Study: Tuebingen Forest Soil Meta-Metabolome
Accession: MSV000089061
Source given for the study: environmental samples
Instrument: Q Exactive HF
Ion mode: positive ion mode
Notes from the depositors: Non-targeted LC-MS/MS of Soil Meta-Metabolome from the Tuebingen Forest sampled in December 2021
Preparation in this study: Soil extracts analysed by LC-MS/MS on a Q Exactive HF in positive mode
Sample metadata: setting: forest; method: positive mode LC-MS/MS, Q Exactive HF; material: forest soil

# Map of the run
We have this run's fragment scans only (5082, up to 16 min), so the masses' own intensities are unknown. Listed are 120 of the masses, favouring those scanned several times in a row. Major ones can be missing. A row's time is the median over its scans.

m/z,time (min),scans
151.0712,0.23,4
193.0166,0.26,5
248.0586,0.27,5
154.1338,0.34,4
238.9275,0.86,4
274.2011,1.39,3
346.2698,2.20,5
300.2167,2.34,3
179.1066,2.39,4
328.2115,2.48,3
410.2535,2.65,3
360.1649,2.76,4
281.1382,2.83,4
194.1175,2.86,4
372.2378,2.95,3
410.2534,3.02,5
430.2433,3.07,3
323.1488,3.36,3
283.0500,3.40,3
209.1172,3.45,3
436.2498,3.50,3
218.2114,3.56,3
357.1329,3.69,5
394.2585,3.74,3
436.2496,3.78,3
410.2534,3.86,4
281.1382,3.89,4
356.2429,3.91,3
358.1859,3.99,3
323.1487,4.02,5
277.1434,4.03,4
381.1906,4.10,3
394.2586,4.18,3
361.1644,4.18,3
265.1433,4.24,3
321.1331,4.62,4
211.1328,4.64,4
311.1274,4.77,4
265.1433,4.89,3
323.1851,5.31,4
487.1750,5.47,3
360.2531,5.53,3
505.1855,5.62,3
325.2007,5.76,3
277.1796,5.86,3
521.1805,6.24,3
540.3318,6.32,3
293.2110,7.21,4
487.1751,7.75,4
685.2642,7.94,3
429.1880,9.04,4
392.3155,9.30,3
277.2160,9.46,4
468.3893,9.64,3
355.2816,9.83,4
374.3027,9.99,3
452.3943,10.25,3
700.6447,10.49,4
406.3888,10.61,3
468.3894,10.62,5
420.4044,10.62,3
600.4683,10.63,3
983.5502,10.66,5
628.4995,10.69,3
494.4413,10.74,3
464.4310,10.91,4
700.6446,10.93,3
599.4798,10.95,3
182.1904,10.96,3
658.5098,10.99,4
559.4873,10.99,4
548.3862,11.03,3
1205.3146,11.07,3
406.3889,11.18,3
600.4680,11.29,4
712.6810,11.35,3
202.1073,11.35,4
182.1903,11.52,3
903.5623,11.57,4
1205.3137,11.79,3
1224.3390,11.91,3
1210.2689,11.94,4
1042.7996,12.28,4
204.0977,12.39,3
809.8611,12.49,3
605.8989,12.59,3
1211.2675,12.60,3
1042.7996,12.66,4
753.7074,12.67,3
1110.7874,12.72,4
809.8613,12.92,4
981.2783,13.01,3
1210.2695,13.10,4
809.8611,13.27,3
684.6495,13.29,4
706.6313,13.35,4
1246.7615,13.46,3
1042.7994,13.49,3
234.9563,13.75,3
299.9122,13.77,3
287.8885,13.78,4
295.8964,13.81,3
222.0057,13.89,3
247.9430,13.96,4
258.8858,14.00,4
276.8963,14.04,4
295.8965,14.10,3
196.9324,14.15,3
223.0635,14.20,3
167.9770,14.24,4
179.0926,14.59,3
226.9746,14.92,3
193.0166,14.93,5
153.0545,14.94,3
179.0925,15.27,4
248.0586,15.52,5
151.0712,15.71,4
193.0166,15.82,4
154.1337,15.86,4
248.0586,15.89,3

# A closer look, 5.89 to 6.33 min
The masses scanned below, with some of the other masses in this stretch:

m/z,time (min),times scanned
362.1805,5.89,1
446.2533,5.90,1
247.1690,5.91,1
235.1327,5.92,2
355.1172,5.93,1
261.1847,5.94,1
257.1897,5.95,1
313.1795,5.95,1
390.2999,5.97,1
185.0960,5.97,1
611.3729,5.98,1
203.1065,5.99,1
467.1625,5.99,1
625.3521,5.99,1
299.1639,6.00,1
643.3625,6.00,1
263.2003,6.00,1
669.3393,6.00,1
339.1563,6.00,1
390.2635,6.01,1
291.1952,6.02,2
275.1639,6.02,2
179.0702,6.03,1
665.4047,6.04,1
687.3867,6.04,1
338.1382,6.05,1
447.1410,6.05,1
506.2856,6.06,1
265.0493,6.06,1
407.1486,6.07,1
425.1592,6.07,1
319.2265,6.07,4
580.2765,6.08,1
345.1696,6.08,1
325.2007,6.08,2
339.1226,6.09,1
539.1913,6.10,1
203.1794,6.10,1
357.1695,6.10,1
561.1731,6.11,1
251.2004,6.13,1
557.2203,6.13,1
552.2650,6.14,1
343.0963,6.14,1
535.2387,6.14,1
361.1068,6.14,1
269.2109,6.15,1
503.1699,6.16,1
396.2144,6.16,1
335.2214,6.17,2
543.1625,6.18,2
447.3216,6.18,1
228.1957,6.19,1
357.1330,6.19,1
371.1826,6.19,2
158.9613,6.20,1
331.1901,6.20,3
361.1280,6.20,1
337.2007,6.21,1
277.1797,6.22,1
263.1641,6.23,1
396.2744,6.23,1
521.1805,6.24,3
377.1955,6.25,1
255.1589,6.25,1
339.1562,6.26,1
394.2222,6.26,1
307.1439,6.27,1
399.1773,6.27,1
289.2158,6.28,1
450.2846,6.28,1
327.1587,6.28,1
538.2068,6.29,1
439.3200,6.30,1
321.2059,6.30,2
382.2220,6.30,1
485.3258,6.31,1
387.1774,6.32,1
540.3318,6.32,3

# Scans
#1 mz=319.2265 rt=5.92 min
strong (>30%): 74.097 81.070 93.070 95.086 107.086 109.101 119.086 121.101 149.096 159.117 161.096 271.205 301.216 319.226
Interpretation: Losses from the precursor: H2O to 301.216. Ion C20H31O3+, likely [M+H]+ of C20H30O3; structure open.
Chance of each structure for C20H30O3 [M+H]+:
- Steviol, C=C1CC23CCC4C(C)(C(=O)O)CCCC4(C)C2CCC1(O)C3 16%
- C=CC1(C)CCC2=C(C1)C(=O)CC1C2(C)CCC(O)C1(C)CO 4%
- CC(C)C1=CC2(O)CCC3C(C)(CO)CCCC3(C)C2=CC1=O 3%
- not listed 77%

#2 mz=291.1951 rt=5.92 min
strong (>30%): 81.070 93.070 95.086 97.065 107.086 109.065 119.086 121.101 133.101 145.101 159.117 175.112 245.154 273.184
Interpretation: Losses from the precursor: H2O to 273.184, C2H6O to 245.154. Composition C18H27O3+; not identified further.

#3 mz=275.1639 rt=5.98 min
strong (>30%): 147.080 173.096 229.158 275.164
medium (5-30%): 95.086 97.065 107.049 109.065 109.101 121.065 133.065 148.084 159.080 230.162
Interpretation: Ion C17H23O3+, likely [M+H]+ of C17H22O3; structure open. Likely class: Prenol lipids.
Chance of each structure for C17H22O3 [M+H]+:
- Podocarpic acid, CC1(C(=O)O)CCCC2(C)c3cc(O)ccc3CCC12 30%
- CC1(C(=O)O)CCCC2(C)C3C=CC(=O)C=C3CCC12 (in silico) 3%
- not listed 67%

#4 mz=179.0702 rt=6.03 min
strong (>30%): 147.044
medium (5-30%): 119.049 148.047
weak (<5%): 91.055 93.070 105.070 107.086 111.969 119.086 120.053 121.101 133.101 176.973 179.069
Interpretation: Composition C10H11O3+; not identified further. Likely class: Cinnamic acids and derivatives.

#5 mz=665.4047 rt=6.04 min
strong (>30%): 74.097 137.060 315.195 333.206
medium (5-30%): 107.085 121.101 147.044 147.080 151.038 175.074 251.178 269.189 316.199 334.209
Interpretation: Composition C40H57O8+; not identified further.

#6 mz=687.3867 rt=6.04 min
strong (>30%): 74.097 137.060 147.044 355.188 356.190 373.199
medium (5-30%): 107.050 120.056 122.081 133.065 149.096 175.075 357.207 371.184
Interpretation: Best ion formula, uncertain: C40H56NaO8+. This scan alone may not settle the call.

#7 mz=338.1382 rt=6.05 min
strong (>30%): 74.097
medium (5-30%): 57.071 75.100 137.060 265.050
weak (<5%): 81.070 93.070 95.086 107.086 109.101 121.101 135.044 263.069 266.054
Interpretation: Small ions: 74.097 C4H12N+. Candidate ion formulas, none certain: C20H20NO4+, score 0.85. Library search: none.

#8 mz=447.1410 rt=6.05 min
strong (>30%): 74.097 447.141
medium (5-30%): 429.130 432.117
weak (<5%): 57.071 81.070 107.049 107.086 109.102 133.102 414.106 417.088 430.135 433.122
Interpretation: Losses from the precursor: H2O to 429.130. Small ions: 109.102 C8H13+, 107.086 C8H11+, 81.070 C6H9+, 74.097 C4H12N+. Candidate ion formulas, none certain: C22H27N2O4S2+, score 0.10. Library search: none.

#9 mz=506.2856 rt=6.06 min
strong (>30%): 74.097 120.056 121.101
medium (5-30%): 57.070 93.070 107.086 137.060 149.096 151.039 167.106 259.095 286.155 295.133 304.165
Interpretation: Small ions: 120.056 C6H6N3+, 107.086 C8H11+, 93.070 C7H9+, 74.097 C4H12N+. Formula: undetermined. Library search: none.

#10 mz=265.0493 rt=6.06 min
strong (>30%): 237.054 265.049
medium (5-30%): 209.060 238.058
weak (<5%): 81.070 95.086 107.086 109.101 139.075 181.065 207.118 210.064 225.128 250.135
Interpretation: Losses from the precursor: CO to 237.054. Ion C16H9O4+, likely [M+H]+ of C16H8O4; structure open.

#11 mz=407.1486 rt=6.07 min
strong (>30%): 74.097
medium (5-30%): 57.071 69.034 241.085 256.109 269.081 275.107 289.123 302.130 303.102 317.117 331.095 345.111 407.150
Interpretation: Reads as metal adduct ion.

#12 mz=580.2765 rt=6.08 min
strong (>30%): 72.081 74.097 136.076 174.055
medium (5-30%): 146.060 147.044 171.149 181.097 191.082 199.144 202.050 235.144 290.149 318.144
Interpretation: Ion C30H38N5O7+, likely [M+H]+ of C30H37N5O7; structure open.

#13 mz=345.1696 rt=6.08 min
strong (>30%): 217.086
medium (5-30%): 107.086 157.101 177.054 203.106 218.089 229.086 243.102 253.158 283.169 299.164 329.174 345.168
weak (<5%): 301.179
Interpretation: Composition C20H25O5+; not identified further. Likely class: Prenol lipids.

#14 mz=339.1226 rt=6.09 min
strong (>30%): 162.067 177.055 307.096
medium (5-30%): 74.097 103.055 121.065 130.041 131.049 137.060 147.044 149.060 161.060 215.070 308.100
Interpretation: Composition C20H19O5+; not identified further.

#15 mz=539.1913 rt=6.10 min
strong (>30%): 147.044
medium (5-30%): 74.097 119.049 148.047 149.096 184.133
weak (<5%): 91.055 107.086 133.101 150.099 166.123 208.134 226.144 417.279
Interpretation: Best ion formula, uncertain: C29H31O10+. Another ion of the same compound would help confirm this.

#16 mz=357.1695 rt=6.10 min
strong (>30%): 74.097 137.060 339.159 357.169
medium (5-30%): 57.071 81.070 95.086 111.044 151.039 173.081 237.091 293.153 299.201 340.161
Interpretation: Losses from the precursor: H2O to 339.159. Best ion formula, uncertain: C21H25O5+.

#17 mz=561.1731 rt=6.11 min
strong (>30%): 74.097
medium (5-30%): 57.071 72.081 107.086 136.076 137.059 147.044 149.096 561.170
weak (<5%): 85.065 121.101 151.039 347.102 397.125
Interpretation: Small ions: 136.076 C8H10NO+, 107.086 C8H11+, 74.097 C4H12N+. Formula: undetermined. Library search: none.

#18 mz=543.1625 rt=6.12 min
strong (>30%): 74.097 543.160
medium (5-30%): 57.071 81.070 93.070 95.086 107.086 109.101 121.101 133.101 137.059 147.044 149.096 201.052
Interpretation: Composition C29H28NaO9+; not identified further. Another ion of the same compound would help confirm this. Much of the strong signal is not assigned to this ion.

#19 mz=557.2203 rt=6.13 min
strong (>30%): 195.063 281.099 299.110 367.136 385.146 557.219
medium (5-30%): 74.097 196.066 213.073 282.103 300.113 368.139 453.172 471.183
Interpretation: Likely CC(O)CC(=O)OC(C)CC(=O)OC(C)CC(=O)OC(C)CC(=O)OC(C)CC(=O)OC(C)CC(=O)O (C24H38O13, [M+Na]+).
Chance of each structure for C24H38O13 [M+Na]+:
- CC(O)CC(=O)OC(C)CC(=O)OC(C)CC(=O)OC(C)CC(=O)OC(C)CC(=O)OC(C)CC(=O)O 78%
- not listed 22%

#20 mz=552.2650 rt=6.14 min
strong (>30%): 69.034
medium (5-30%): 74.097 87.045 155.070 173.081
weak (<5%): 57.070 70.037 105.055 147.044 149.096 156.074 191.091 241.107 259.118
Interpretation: Appears at about the same time as scan 19, and together they fit one molecule, C24H38O13, as [M+Na]+ there and [M+NH4]+ here. Likely CC(O)CC(=O)OC(C)CC(=O)OC(C)CC(=O)OC(C)CC(=O)OC(C)CC(=O)OC(C)CC(=O)O (C24H38O13, [M+NH4]+).
Chance of each structure for C24H38O13 [M+NH4]+:
- CC(O)CC(=O)OC(C)CC(=O)OC(C)CC(=O)OC(C)CC(=O)OC(C)CC(=O)OC(C)CC(=O)O 78%
- not listed 22%

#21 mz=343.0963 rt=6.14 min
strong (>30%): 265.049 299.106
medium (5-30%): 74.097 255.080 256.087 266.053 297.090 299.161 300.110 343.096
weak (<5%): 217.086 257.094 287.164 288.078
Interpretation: Losses from the precursor: CO2 to 299.106, C6H6 to 265.049. Candidate ion formulas, none certain: C14H19N2O6S+, score 0.15. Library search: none.

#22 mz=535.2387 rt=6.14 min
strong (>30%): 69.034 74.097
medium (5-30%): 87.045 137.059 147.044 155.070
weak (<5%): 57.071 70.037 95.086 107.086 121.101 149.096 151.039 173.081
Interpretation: Comes out with scan 19, and the two masses fit one molecule, C24H38O13, as [M+Na]+ there and [M+H]+ here. The ion is then C24H39O13+.

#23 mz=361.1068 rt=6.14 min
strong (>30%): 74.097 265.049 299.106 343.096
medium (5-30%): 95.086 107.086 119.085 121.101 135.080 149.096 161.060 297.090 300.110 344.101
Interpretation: Losses from the precursor: H2O to 343.096. Small ions: 135.080 C9H11O+, 119.085 C9H11+, 107.086 C8H11+, 95.086 C7H11+, 74.097 C4H12N+. Formula: undetermined. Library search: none.

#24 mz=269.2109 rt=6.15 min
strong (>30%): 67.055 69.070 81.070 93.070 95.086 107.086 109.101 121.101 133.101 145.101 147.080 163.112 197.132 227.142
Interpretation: Best ion formula, uncertain: C16H29O3+.

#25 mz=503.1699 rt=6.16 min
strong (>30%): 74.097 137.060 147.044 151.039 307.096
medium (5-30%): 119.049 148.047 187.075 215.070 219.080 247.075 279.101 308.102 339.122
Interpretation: Ion C29H27O8+, likely [M+H]+ of C29H26O8; structure open.
Chance of each structure for C29H26O8 [M+H]+:
- COc1cc(C2Oc3c(OC)cc(C=CC=O)cc3C2COC(=O)C=Cc2ccc(O)cc2)ccc1O 47%
- not listed 53%

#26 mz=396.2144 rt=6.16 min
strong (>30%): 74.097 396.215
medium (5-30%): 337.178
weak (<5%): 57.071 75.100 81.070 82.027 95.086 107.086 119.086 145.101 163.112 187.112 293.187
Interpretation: Ion C22H31NNaO4+, likely [M+Na]+ of C22H31NO4; structure open.

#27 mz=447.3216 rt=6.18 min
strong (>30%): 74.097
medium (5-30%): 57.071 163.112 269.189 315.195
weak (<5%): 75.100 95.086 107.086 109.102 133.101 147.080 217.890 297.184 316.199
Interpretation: Small ions: 163.112 C11H15O+, 74.097 C4H12N+. Candidate ion formulas, none certain: C26H43N2O4+, score 0.46. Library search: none.

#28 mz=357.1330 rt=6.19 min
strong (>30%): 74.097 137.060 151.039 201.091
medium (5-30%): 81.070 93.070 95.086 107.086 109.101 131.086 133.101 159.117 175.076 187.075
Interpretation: Ion C20H21O6+, likely [M+H]+ of C20H20O6; structure open.
Chance of each structure:
- Pluviatilol, COc1cc(C2OCC3C(c4ccc5c(c4)OCO5)OCC23)ccc1O as [M+H]+ 24%
- 6-hydroxypinoresinol, COc1cc(C2OCC3C2COC3(O)c2ccc(O)c(OC)c2)ccc1O as [M+H-H2O]+ 9%
- not listed 67%

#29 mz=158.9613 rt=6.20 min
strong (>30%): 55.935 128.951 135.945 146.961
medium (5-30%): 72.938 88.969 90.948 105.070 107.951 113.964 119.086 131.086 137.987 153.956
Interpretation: Reads as salt cluster ion.

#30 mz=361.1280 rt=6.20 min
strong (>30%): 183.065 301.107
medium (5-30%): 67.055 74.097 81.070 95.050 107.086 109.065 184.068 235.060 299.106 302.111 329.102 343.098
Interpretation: Losses from the precursor: CH4O to 329.102, C2H4O2 to 301.107. Ion C19H21O7+, likely [M+H]+ of C19H20O7; structure open.

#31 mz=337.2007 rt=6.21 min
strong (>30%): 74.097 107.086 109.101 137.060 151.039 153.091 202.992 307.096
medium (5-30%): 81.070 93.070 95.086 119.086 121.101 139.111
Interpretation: Best ion formula, uncertain: C19H29O5+.

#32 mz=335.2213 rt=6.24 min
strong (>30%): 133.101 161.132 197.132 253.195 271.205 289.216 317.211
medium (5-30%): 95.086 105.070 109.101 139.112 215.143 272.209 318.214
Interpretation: Losses from the precursor: H2O to 317.211, CH2O2 to 289.216, CH2O2 + H2O to 271.205. Ion C20H31O4+, likely [M+H]+ of C20H30O4; structure open.
Chance of each structure for C20H30O4 [M+H]+:
- C=CC1(C)CC(O)C2(CCC3C(C)(C(=O)O)CCCC3(C)C2=O)C1 9%
- 8alpha-8-Hydroxy-12-oxo-13-abieten-18-oic acid, CC(C)C1=CC2(O)CCC3C(C)(C(=O)O)CCCC3(C)C2CC1=O 7%
- not listed 84%

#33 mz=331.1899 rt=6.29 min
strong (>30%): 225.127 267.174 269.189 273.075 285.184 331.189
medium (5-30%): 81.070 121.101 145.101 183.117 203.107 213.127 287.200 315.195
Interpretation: Losses from the precursor: CO2 to 287.200, CH2O2 to 285.184, CH2O2 + H2O to 267.174. Composition C20H27O4+; not identified further.
Chance of each structure for C20H26O4 [M+H]+:
- CC(C)C1=CC2(O)CCC3C4(C)CCCC3(C(=O)OC4)C2=CC1=O 7%
- 15-Hydroxy-7-oxodehydroabietic acid, CC(C)(O)c1ccc2c(c1)C(=O)CC1C(C)(C(=O)O)CCCC21C 4%
- not listed 89%

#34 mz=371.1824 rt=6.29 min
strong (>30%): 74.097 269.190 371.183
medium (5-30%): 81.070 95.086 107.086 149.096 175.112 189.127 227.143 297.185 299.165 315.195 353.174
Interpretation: Ion C20H28NaO5+, likely [M+Na]+ of C20H28O5; structure open.

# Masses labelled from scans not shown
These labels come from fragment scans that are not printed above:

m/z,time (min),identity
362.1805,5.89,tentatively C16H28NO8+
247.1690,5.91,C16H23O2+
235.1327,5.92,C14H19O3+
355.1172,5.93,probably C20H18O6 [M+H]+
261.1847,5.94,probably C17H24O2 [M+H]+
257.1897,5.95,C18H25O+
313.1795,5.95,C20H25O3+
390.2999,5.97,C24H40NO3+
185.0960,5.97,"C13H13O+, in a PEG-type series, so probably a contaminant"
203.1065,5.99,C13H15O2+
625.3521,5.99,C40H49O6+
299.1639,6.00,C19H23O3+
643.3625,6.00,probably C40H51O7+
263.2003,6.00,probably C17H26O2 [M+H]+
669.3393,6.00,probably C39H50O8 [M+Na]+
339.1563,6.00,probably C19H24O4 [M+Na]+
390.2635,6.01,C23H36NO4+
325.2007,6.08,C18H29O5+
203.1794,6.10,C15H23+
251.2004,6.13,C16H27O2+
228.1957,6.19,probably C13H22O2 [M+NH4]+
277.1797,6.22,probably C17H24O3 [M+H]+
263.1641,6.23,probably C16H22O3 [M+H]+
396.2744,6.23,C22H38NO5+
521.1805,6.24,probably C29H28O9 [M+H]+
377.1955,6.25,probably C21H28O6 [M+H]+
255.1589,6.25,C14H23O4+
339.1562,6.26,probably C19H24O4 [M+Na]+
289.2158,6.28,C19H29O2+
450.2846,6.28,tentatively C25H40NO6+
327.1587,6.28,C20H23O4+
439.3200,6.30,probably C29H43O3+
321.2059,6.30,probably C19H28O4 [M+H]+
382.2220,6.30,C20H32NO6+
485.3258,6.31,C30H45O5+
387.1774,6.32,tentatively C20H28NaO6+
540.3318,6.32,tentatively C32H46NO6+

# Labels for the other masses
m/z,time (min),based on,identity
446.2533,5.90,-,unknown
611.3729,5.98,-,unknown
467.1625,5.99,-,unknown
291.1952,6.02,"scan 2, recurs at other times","C18H27O3+ (perhaps background, or a peak's tail)"
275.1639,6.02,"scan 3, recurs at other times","probably C17H22O3 [M+H]+ (perhaps background, or a peak's tail)"
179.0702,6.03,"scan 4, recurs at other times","C10H11O3+ (perhaps background, or a peak's tail)"
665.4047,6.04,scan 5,C40H57O8+
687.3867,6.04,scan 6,tentatively C40H56NaO8+
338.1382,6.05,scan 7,unknown
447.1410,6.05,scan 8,unknown
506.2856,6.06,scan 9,unknown
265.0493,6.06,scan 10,probably C16H8O4 [M+H]+
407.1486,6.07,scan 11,probably a metal adduct ion
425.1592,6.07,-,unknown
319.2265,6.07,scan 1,probably C20H30O3 [M+H]+
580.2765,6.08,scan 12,probably C30H37N5O7 [M+H]+
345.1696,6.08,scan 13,C20H25O5+
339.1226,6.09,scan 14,C20H19O5+
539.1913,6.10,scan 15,tentatively C29H31O10+
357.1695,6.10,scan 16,tentatively C21H25O5+
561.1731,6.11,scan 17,unknown
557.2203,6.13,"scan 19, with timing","probably [M+Na]+ of the molecule that gives 552.2650 (C24H38O13), usually a lab contaminant"
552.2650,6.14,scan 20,"likely CC(O)CC(=O)OC(C)CC(=O)OC(C)CC(=O)OC(C)CC(=O)OC(C)CC(=O)OC(C)CC(=O)O, C24H38O13 [M+NH4]+, usually a lab contaminant"
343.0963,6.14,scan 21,unknown
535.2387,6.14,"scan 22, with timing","probably [M+H]+ of the molecule that gives 552.2650 (C24H38O13), usually a lab contaminant"
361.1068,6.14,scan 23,unknown
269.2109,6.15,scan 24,tentatively C16H29O3+
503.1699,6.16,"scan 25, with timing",probably [M+H-H2O]+ of the molecule that gives 521.1805 (C29H28O9)
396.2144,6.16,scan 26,probably C22H31NO4 [M+Na]+
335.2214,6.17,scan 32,probably C20H30O4 [M+H]+
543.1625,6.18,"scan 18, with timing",probably [M+Na]+ of the molecule that gives 521.1805 (C29H28O9)
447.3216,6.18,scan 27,unknown
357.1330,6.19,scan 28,probably C20H20O6 [M+H]+
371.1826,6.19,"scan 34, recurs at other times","probably C20H28O5 [M+Na]+ (perhaps background, or a peak's tail)"
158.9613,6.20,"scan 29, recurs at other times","probably a salt cluster ion (perhaps background, or a peak's tail)"
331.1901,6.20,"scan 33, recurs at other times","C20H27O4+ (perhaps background, or a peak's tail)"
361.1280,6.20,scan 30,probably C19H20O7 [M+H]+
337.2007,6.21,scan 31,tentatively C19H29O5+
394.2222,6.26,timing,probably [M+NH4]+ of the molecule that gives 377.1955 (C21H28O6)
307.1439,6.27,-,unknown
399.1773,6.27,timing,probably [M+Na]+ of the molecule that gives 377.1955 (C21H28O6)
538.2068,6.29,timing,probably [M+NH4]+ of the molecule that gives 521.1805 (C29H28O9)

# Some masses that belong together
- At 6.14 min, 3 masses probably come from one molecule, likely CC(O)CC(=O)OC(C)CC(=O)OC(C)CC(=O)OC(C)CC(=O)OC(C)CC(=O)OC(C)CC(=O)O (C24H38O13), usually a lab contaminant: 552.2650 [M+NH4]+, 535.2387 [M+H]+ and 557.2203 [M+Na]+.
- At 6.24 min, 4 masses probably come from one molecule, C29H28O9: 521.1805 [M+H]+, 543.1625 [M+Na]+, 538.2068 [M+NH4]+ and 503.1699 [M+H-H2O]+.
- At 6.25 min, 3 masses probably come from one molecule, C21H28O6: 377.1955 [M+H]+, 399.1773 [M+Na]+ and 394.2222 [M+NH4]+.